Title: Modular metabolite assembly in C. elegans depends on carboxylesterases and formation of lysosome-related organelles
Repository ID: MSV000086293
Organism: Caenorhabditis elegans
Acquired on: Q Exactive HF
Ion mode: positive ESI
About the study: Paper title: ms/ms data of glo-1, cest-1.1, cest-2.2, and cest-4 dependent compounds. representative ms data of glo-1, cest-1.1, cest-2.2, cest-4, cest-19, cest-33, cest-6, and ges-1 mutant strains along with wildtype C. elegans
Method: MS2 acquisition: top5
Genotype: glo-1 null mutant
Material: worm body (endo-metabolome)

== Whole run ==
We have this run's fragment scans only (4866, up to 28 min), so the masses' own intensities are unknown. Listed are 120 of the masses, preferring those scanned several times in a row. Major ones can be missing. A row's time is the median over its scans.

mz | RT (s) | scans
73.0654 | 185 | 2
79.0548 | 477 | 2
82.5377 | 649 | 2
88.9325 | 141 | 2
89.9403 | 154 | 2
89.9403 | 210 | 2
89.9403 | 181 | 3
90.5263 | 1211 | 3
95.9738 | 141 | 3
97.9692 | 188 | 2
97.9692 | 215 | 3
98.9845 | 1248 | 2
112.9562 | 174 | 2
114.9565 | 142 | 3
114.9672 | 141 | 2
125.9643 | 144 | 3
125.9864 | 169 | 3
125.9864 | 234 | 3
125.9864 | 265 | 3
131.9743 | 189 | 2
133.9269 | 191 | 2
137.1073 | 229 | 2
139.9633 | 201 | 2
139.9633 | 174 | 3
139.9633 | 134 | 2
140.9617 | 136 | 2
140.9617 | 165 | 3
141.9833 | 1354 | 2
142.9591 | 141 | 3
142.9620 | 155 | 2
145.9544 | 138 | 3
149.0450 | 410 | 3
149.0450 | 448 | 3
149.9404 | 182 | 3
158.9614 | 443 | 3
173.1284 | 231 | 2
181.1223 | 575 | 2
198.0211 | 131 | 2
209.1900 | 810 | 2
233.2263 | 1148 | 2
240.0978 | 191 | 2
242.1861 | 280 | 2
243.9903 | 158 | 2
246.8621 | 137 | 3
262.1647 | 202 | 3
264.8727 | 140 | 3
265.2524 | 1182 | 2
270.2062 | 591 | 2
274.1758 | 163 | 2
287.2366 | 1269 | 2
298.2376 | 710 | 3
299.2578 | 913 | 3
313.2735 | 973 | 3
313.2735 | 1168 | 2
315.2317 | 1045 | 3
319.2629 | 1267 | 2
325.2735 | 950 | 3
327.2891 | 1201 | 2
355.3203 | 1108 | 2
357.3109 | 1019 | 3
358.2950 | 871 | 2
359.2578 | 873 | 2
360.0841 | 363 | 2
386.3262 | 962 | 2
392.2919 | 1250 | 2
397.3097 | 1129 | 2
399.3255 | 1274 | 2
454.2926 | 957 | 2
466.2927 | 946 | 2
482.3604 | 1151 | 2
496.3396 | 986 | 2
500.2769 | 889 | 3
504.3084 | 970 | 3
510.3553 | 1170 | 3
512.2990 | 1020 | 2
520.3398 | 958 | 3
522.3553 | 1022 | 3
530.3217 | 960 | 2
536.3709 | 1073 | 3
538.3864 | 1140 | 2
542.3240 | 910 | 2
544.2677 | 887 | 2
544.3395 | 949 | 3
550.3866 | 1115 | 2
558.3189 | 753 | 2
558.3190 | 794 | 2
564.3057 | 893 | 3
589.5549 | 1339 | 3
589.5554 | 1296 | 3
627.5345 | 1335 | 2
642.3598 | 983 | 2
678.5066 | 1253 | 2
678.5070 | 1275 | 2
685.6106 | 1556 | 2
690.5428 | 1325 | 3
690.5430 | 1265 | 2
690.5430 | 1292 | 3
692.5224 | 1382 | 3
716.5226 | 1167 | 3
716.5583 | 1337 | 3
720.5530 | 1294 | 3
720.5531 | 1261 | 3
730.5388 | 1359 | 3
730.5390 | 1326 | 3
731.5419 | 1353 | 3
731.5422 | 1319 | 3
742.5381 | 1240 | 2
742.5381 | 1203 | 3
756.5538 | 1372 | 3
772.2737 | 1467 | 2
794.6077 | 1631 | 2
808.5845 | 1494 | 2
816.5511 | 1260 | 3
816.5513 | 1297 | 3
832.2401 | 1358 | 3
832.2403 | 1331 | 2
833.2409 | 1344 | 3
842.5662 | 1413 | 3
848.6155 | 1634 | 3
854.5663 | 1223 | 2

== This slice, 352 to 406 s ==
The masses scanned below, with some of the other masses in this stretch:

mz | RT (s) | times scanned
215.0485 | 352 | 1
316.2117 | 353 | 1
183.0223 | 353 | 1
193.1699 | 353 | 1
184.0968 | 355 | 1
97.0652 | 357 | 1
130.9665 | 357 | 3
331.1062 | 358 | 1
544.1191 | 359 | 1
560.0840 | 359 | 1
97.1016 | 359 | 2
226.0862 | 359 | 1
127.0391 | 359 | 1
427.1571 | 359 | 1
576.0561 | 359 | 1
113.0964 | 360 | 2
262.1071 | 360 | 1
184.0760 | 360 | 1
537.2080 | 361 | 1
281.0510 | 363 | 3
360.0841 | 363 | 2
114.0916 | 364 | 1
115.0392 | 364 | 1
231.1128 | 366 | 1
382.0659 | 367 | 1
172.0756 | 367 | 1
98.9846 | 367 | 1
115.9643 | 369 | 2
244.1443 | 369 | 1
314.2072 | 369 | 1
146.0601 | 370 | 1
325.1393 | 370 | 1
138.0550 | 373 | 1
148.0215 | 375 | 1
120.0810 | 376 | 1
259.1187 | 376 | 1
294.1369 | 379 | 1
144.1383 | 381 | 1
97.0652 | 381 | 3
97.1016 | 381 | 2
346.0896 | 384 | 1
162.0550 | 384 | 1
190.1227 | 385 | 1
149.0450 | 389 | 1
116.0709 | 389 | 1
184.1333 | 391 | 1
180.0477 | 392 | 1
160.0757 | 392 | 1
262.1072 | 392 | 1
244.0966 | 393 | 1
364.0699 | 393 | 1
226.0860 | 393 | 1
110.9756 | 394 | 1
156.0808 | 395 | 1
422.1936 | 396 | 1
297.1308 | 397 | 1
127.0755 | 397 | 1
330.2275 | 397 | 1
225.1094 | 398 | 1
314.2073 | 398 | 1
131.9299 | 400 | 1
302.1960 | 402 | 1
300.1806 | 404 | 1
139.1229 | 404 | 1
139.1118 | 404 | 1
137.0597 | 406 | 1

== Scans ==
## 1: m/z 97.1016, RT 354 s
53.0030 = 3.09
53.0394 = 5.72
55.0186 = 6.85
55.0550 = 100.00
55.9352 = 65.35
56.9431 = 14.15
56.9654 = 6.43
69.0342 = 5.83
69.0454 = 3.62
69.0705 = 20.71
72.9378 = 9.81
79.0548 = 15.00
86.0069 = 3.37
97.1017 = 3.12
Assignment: Ion formula probably C7H13+. This ion alone may not settle the call. (p = 0.80).
Fragment ions:
  97.1017 C7H13+ (precursor)
  69.0705 C5H9+ (C2H4 lost)
  55.0550 C4H7+ (C3H6 lost)
  53.0394 C4H5+ (C3H8 lost)

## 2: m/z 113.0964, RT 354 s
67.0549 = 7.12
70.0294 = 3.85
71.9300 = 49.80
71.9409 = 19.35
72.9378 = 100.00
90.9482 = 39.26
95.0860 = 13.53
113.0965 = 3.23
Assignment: Ion formula probably C7H13O+. Much of the strong signal is not assigned to this ion.

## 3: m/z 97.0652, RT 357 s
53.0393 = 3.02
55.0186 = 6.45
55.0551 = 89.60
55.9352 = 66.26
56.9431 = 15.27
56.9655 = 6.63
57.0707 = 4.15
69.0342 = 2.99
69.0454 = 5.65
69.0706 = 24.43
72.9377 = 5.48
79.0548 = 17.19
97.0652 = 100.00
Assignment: Ion formula probably C6H9O+. (p = 0.81).
Fragment ions:
  97.0652 C6H9O+ (precursor)
  79.0548 C6H7+ (H2O lost)
  69.0706 C5H9+ (CO lost)
  55.0551 C4H7+ (C2H2O lost)
  55.0186 C3H3O+ (C3H6 lost)

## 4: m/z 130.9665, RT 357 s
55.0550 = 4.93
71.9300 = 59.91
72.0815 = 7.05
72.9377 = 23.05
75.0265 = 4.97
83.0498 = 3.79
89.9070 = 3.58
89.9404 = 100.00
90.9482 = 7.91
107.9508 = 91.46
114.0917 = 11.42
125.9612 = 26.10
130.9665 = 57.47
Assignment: Reads as inorganic or metal-containing ion. (p = 0.80)

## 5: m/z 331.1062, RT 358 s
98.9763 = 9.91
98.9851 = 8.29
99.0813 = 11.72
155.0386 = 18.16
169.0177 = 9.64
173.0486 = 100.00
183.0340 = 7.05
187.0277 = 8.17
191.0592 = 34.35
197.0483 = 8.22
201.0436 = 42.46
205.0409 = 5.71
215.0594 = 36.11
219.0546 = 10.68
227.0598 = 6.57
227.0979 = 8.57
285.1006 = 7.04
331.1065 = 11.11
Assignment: Likely calcium adduct ion: CaC13H23O7+. (p = 0.59)

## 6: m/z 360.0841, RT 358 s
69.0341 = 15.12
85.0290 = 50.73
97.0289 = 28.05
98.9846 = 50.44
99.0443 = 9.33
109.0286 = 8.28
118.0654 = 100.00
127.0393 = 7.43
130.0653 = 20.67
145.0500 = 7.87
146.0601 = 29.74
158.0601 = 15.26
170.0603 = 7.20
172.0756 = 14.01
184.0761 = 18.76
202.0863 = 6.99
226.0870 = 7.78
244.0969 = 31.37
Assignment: [M+H]+ of C14H18NO8P; a weak lead is iglu#2, O=P(O)(O)OC1C(O)C(CO)OC(n2ccc3ccccc32)C1O or something close to it. (p = 0.52).
Fragment ions:
  202.0863 C12H12NO2+
  184.0761 C12H10NO+
  172.0756 C11H10NO+
  170.0603 C11H8NO+
  158.0601 C10H8NO+
  146.0601 C9H8NO+
  145.0500 C6H9O4+
  130.0653 C9H8N+
  127.0393 C6H7O3+
  118.0654 C8H8N+
  109.0286 C6H5O2+
  99.0443 C5H7O2+
  98.9846 H4O4P+
  97.0289 C5H5O2+
  85.0290 C4H5O2+
  69.0341 C4H5O+
Possible structures for C14H18NO8P [M+H]+ (probability):
  iglu#2, O=P(O)(O)OC1C(O)C(CO)OC(n2ccc3ccccc32)C1O: 29%
  O=P(O)(O)OCC1OC(n2ccc3ccccc32)C(O)C(O)C1O (in silico): 3%
  none of these: 68%

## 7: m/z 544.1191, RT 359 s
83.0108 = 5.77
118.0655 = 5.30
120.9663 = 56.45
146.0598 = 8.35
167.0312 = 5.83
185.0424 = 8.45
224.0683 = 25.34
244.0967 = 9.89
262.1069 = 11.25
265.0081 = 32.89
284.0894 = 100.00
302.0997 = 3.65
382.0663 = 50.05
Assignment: Ion formula probably C20H28NNaO13P+. (p = 0.53).
Fragment ions:
  284.0894 C13H16O7+•
  185.0424 C6H10NaO5+
  167.0312 C6H8NaO4+
  146.0598 C9H8NO+
  118.0655 C8H8N+
  83.0108 C2H4NaO2+

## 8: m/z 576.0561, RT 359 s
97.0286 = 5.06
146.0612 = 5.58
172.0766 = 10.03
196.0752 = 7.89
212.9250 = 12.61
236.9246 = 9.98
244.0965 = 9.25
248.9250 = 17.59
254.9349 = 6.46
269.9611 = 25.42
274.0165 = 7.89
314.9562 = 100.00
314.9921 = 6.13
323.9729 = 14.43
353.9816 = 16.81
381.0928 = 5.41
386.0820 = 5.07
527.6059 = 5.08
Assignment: Reads as inorganic or metal-containing ion. (p = 0.65)

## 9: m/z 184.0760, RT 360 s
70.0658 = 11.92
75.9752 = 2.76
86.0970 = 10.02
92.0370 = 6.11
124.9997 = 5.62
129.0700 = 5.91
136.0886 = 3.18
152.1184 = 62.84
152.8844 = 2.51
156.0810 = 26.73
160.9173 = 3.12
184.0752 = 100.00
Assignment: The ion is C12H10NO+. Possibly formed in the source.

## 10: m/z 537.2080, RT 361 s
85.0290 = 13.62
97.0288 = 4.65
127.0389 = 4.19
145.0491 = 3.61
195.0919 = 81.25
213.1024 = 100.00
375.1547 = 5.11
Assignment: Losses from the precursor: C12H20O10 to 213.1024. By mass alone: 85.0290 C4H5O2+.

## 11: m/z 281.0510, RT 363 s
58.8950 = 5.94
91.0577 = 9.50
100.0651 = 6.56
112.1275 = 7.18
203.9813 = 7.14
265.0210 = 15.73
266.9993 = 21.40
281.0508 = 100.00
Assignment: Reads as siloxane background ion. A better scan would help confirm this. (p = 0.93)

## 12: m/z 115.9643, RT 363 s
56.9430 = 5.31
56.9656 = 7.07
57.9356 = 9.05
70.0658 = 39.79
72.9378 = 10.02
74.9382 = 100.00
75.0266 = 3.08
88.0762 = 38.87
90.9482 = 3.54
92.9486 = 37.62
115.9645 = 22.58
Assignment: Likely nickel adduct ion: NiC2H4NO+. (p = 0.82)

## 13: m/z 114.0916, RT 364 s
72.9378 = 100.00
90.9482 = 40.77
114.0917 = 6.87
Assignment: Ion formula probably C6H12NO+. This spectrum alone may not be enough to confirm it. Much of the strong signal is not assigned to this ion.

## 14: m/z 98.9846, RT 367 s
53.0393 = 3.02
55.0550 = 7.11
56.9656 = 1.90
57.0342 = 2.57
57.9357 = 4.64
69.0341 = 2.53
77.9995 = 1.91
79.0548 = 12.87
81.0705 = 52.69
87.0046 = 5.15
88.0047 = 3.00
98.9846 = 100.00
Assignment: Unassigned.

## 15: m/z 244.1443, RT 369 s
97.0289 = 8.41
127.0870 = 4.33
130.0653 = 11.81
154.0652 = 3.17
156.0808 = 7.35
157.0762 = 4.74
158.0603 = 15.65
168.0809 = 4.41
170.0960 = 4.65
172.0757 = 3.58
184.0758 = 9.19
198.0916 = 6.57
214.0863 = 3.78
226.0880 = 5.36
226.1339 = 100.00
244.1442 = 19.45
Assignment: Likely formula C14H17N3O ([M+H]+, ion C14H18N3O+). (p = 0.76).
Fragment ions:
  244.1442 C14H18N3O+ (precursor)
  226.1339 C14H16N3+ (H2O lost)
  198.0916 C13H12NO+ (CH6N2 lost)
  184.0758 C12H10NO+ (C2H8N2 lost)
  168.0809 C12H10N+ (C2H8N2O lost)
  158.0603 C10H8NO+ (C4H10N2 lost)
  157.0762 C10H9N2+ (C4H9NO lost)
  156.0808 C11H10N+ (C3H8N2O lost)
  130.0653 C9H8N+
  127.0870 C6H11N2O+

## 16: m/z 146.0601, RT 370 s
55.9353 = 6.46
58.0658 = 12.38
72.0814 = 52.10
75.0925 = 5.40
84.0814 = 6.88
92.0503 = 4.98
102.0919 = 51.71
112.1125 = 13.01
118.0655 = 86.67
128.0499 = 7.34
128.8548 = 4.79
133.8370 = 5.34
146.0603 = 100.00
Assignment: The ion is C9H8NO+.

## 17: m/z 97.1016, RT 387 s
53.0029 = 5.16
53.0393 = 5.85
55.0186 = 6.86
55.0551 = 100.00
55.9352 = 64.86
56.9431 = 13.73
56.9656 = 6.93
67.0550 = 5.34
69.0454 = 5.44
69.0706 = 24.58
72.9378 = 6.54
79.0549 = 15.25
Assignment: Losses from the precursor: C2H4 to 69.0706, C3H6 to 55.0551. By mass alone: 69.0706 C5H9+, 67.0550 C5H7+, 53.0393 C4H5+.

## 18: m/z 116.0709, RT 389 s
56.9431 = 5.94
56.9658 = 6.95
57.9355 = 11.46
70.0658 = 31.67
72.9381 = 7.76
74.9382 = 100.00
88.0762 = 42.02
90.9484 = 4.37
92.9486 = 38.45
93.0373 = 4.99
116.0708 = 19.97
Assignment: The ion is C5H10NO2+. Much of the strong signal is not assigned to this ion.

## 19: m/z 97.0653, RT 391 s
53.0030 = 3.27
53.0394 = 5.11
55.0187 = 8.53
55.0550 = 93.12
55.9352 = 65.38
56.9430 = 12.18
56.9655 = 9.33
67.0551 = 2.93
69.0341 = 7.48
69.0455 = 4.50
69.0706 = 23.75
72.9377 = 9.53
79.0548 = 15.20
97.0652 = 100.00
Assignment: Ion formula probably C6H9O+. (p = 0.81).
Fragment ions:
  97.0652 C6H9O+ (precursor)
  79.0548 C6H7+ (H2O lost)
  69.0706 C5H9+ (CO lost)
  69.0341 C4H5O+ (C2H4 lost)
  55.0550 C4H7+ (C2H2O lost)
  55.0187 C3H3O+ (C3H6 lost)
  53.0394 C4H5+ (C2H4O lost)

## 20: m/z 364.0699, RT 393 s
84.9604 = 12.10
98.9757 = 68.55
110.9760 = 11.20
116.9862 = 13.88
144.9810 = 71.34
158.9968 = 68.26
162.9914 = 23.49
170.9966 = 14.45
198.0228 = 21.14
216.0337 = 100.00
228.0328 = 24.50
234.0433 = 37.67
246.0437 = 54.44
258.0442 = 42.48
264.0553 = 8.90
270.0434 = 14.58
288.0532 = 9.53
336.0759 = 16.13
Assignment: Reads as metal adduct ion. (p = 0.65)

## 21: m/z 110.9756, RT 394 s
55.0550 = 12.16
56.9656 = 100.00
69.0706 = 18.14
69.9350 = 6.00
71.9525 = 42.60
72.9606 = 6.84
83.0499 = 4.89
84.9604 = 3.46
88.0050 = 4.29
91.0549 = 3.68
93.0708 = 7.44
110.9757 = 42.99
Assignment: Unassigned.

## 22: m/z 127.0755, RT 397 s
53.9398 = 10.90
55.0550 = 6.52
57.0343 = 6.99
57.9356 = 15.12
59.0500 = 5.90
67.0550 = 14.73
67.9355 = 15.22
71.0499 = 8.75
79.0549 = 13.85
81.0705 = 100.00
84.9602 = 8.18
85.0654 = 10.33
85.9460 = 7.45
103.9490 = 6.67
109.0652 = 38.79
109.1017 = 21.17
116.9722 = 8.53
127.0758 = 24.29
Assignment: Likely formula C7H10O2 ([M+H]+, ion C7H11O2+). (p = 0.86).
Fragment ions:
  127.0758 C7H11O2+ (precursor)
  109.0652 C7H9O+ (H2O lost)
  85.0654 C5H9O+ (C2H2O lost)
  81.0705 C6H9+ (CH2O2 lost)
  79.0549 C6H7+ (CH4O2 lost)
  71.0499 C4H7O+ (C3H4O lost)
  67.0550 C5H7+ (C2H4O2 lost)
  59.0500 C3H7O+ (C4H4O lost)
  57.0343 C3H5O+ (C4H6O lost)
  55.0550 C4H7+ (C3H4O2 lost)

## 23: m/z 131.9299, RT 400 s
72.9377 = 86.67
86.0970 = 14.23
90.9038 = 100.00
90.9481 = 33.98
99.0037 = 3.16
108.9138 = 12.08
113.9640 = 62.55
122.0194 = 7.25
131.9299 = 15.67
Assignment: Reads as inorganic or metal-containing ion. (p = 0.80)

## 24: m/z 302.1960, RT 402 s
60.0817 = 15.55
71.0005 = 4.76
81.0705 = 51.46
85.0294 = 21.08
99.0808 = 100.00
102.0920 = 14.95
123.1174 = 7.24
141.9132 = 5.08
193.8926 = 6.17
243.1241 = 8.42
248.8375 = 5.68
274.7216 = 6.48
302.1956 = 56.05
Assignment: Tentative formulas, best first: C15H28NO5+ 0.62. Top candidate: [M+H]+ of C15H27NO5. If C15H28NO5+: fragment formulas: 243.1241 C12H19O5+, 123.1174 C9H15+, 102.0920 C5H12NO+, 99.0808 C6H11O+, 85.0294 C4H5O2+, 81.0705 C6H9+, 60.0817 C3H10N+.

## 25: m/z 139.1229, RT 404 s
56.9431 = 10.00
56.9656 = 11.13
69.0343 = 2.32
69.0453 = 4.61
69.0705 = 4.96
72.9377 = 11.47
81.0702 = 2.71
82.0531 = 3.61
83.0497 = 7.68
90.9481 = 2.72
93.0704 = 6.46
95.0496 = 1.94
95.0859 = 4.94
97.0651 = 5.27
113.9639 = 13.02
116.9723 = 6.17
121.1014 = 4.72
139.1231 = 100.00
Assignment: Ion formula probably C8H15N2+. This spectrum alone may not be enough to confirm it.

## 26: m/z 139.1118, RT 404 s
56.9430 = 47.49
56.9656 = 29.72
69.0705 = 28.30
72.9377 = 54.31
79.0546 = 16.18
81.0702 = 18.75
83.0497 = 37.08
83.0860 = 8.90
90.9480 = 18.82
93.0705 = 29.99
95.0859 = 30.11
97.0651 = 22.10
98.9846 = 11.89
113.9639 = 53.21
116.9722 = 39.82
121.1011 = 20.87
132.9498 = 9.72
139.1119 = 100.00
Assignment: Ion formula probably C9H15O+.

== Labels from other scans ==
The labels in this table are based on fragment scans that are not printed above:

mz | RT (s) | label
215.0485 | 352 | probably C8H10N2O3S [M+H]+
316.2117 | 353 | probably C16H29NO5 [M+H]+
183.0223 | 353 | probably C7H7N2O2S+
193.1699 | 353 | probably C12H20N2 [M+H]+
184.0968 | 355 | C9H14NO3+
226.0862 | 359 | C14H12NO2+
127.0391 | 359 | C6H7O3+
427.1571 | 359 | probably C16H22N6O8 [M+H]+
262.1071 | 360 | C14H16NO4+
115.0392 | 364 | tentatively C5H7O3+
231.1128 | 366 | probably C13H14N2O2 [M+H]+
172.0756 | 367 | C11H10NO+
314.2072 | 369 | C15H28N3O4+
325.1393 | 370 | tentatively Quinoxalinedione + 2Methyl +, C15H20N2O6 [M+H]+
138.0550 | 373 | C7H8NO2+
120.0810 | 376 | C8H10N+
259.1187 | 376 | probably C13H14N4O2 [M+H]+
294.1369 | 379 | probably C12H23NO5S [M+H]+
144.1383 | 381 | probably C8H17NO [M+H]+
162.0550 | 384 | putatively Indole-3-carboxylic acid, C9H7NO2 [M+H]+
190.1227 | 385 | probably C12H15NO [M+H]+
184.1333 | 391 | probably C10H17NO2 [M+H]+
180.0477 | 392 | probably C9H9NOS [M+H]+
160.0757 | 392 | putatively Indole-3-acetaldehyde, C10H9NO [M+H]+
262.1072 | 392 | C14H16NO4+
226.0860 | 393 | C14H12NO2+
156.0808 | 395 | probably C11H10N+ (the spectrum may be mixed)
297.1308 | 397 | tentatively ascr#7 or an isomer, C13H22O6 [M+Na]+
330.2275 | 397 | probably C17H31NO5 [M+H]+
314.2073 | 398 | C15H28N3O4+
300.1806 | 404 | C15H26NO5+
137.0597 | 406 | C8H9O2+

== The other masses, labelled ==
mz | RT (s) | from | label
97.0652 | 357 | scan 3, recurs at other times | tentatively C6H9O+ (perhaps background, or a peak's tail)
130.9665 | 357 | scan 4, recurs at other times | probably an inorganic or metal-containing ion (perhaps background, or a peak's tail)
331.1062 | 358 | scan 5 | probably a calcium adduct ion
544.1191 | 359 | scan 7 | tentatively C20H28NNaO13P+
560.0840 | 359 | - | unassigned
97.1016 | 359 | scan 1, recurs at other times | tentatively C7H13+ (perhaps background, or a peak's tail)
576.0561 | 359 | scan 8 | probably an inorganic or metal-containing ion
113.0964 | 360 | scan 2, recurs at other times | tentatively C7H13O+ (the spectrum may be mixed) (perhaps background, or a peak's tail)
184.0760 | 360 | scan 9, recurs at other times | probably C12H10NO+ (perhaps background, or a peak's tail)
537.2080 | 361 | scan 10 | unassigned
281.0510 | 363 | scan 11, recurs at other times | probably a siloxane background ion (perhaps background, or a peak's tail)
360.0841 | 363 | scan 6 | tentatively iglu#2 or an isomer, C14H18NO8P [M+H]+
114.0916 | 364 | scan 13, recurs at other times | tentatively C6H12NO+ (the spectrum may be mixed) (perhaps background, or a peak's tail)
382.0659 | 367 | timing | probably [M+Na]+ of the molecule that gives 360.0841 (tentatively iglu#2 or an isomer)
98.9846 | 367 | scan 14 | unassigned
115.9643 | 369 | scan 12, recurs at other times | probably a nickel adduct ion (perhaps background, or a peak's tail)
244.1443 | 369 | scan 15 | probably C14H17N3O [M+H]+
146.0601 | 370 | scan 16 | probably C9H8NO+
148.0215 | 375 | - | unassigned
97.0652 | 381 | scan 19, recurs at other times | tentatively C6H9O+ (perhaps background, or a peak's tail)
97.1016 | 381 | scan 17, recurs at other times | unassigned (perhaps background, or a peak's tail)
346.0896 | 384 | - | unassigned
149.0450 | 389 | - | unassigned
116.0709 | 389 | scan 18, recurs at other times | probably C5H10NO2+ (the spectrum may be mixed) (perhaps background, or a peak's tail)
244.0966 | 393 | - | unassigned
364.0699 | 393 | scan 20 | probably a metal adduct ion
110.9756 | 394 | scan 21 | unassigned
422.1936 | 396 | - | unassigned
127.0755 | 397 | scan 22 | probably C7H10O2 [M+H]+
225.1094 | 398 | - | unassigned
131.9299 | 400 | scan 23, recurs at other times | probably an inorganic or metal-containing ion (perhaps background, or a peak's tail)
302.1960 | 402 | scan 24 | unassigned
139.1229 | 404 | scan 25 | tentatively C8H15N2+
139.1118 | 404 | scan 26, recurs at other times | tentatively C9H15O+ (perhaps background, or a peak's tail)

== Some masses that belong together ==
- At 363 s, 2 masses probably come from one molecule, tentatively iglu#2 or an isomer (C14H18NO8P): 360.0841 [M+H]+ and 382.0659 [M+Na]+.